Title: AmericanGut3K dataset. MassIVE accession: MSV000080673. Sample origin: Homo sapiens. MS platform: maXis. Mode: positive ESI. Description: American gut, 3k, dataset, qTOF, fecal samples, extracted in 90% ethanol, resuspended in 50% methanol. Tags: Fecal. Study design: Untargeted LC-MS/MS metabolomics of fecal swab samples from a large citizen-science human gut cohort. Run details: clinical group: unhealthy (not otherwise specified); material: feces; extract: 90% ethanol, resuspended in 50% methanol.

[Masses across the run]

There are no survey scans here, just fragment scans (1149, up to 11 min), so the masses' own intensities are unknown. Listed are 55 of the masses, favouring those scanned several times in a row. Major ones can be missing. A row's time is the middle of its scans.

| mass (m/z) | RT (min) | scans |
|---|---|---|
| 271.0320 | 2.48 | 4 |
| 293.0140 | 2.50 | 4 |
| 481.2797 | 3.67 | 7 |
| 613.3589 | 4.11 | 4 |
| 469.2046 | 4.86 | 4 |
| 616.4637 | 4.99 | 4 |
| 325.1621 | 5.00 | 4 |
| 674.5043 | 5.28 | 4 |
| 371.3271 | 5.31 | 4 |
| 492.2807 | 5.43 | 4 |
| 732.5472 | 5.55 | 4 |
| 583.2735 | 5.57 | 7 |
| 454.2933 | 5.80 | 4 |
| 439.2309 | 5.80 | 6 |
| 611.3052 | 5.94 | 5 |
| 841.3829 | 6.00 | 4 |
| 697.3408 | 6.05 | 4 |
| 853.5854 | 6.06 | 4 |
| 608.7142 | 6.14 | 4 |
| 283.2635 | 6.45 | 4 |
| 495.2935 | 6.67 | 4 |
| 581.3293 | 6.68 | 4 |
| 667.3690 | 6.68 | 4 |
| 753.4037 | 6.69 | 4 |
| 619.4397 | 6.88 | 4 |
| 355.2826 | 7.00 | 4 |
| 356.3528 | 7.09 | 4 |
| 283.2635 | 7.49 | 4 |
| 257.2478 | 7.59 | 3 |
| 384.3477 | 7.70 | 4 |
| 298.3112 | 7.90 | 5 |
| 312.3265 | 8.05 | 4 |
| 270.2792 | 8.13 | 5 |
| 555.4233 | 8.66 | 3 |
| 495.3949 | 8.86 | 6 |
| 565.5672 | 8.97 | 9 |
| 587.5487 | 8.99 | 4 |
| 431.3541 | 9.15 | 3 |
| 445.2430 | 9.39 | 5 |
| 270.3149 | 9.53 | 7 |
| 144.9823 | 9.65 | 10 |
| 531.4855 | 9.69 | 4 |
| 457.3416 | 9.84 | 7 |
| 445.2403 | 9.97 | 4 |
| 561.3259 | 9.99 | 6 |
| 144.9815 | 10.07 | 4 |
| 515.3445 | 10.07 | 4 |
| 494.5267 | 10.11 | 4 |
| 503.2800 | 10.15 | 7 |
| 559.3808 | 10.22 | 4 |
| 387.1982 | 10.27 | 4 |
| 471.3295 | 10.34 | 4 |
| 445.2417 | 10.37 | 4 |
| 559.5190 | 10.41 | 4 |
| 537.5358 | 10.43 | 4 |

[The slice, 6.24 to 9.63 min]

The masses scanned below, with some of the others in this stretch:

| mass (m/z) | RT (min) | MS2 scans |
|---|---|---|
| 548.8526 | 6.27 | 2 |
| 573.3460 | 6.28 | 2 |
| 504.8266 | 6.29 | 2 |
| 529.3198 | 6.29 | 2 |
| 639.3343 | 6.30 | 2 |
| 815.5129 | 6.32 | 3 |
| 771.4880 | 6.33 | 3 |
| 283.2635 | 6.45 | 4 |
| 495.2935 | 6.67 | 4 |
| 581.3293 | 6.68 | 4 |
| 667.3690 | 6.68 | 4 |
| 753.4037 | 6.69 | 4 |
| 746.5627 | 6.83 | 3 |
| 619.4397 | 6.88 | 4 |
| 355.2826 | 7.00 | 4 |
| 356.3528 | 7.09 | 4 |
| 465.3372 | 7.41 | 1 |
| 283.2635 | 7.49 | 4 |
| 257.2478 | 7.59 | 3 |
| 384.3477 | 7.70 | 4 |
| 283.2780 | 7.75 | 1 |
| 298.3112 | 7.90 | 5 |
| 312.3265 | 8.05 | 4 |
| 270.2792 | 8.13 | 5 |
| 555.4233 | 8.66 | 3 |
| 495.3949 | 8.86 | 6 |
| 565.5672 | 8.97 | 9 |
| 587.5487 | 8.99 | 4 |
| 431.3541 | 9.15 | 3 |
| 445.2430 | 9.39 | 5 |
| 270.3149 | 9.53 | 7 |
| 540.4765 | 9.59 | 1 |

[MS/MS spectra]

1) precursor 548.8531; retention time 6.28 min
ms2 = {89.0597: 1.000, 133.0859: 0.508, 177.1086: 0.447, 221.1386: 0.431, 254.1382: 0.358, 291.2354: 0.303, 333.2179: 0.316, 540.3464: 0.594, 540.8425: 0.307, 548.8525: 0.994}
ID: By mass alone: 133.0859 C6H13O3+, 89.0597 C4H9O2+. Commonly read as 133.0859 (polyethylene glycol unit), 89.0597 (polyethylene glycol unit), though other structures fit.

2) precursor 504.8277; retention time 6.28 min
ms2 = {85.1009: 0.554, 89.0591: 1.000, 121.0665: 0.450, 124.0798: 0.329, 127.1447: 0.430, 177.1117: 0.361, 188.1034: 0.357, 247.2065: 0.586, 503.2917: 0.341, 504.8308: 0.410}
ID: By mass alone: 89.0591 C4H9O2+, 85.1009 C6H13+. Commonly read as 89.0591 (polyethylene glycol unit), though other structures fit.

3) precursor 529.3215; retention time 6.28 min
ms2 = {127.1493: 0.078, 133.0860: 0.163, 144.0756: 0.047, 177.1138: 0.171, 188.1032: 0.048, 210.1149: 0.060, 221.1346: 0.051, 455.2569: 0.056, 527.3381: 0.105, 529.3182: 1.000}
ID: By mass alone: 144.0756 C5H10N3O2+, 133.0860 C6H13O3+. Commonly read as 133.0860 (polyethylene glycol unit), though other structures fit.

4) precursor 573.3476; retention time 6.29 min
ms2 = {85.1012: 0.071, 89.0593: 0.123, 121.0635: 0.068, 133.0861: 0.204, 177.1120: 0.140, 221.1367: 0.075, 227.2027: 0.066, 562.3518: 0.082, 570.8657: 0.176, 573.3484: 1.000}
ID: Best ion formula, uncertain: C26H53O13+.

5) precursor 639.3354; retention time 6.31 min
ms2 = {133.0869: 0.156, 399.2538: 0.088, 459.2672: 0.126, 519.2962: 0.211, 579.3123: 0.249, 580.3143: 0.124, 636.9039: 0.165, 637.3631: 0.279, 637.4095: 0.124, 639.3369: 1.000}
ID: Best ion formula, uncertain: C31H52NaO12+. This scan alone may not settle the call.

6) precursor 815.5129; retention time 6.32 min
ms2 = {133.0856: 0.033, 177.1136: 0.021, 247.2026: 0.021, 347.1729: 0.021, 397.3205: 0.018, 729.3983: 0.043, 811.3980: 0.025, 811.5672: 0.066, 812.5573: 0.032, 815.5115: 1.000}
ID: Best ion formula, uncertain: C41H76NaO14+. This ion alone may not settle the call.

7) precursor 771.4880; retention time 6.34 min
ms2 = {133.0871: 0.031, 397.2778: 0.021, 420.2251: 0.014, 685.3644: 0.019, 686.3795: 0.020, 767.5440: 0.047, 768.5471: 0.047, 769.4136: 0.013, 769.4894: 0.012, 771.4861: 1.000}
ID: Best ion formula, uncertain: C39H72NaO13+. This scan alone may not settle the call.

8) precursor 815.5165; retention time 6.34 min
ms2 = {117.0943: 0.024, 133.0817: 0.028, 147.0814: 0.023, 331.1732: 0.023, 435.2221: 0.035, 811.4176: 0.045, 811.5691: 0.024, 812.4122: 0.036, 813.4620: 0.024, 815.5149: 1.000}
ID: Best ion formula, uncertain: C41H76NaO14+. This ion alone may not settle the call.

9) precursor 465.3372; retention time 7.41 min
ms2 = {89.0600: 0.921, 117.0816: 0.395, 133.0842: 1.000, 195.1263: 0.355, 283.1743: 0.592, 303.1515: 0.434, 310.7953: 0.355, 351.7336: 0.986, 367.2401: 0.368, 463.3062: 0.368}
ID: Best ion formula, uncertain: C29H46NaO3+. This ion alone may not settle the call. Some main peaks are unassigned, so the spectrum may be mixed.

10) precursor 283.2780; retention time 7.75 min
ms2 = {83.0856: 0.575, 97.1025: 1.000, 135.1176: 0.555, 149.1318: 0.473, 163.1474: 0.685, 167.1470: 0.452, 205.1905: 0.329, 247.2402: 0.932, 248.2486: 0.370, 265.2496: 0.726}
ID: By mass alone: 83.0856 C6H11+.

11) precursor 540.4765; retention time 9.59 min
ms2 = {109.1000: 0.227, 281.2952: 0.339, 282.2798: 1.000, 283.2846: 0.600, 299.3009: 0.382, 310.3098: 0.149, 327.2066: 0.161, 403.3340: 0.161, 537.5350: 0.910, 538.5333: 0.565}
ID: Best ion formula, uncertain: C34H63NNaO2+. This ion alone may not settle the call. Some main peaks are unassigned, so the spectrum may be mixed.

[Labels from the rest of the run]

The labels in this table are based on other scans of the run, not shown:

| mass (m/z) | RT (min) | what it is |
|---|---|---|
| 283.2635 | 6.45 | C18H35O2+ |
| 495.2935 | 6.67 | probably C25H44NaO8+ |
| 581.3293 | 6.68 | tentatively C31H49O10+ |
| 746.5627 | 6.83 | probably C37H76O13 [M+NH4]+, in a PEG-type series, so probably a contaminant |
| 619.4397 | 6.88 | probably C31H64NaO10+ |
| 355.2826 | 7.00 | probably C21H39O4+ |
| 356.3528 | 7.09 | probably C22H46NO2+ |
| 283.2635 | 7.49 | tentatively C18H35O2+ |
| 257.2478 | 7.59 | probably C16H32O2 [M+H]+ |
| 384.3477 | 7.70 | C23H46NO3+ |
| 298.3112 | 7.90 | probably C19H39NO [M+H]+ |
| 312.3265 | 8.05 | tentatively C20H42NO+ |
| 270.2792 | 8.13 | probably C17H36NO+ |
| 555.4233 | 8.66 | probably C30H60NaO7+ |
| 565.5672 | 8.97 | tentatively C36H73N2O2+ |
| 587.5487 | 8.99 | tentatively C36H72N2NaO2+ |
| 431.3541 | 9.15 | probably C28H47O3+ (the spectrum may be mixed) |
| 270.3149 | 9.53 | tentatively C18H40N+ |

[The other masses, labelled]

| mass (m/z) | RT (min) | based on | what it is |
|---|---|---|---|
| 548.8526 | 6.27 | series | probably an ethoxylated polymer, one of a series 44.026 Da apart in neutral mass |
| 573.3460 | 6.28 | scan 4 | tentatively C26H53O13+ |
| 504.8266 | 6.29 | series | probably an ethoxylated polymer, one of a series 44.026 Da apart in neutral mass |
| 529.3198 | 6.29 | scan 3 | unknown |
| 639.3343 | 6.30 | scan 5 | tentatively C31H52NaO12+ |
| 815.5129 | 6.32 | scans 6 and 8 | tentatively C41H76NaO14+, in a PEG-type series, so probably a contaminant |
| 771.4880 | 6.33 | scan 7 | tentatively C39H72NaO13+, in a PEG-type series, so probably a contaminant |
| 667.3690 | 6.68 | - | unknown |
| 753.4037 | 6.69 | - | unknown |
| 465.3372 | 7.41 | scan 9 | tentatively C29H46NaO3+ (the spectrum may be mixed) |
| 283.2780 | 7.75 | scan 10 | unknown |
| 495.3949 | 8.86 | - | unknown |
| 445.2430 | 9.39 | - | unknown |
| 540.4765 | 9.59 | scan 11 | tentatively C34H63NNaO2+ (the spectrum may be mixed) |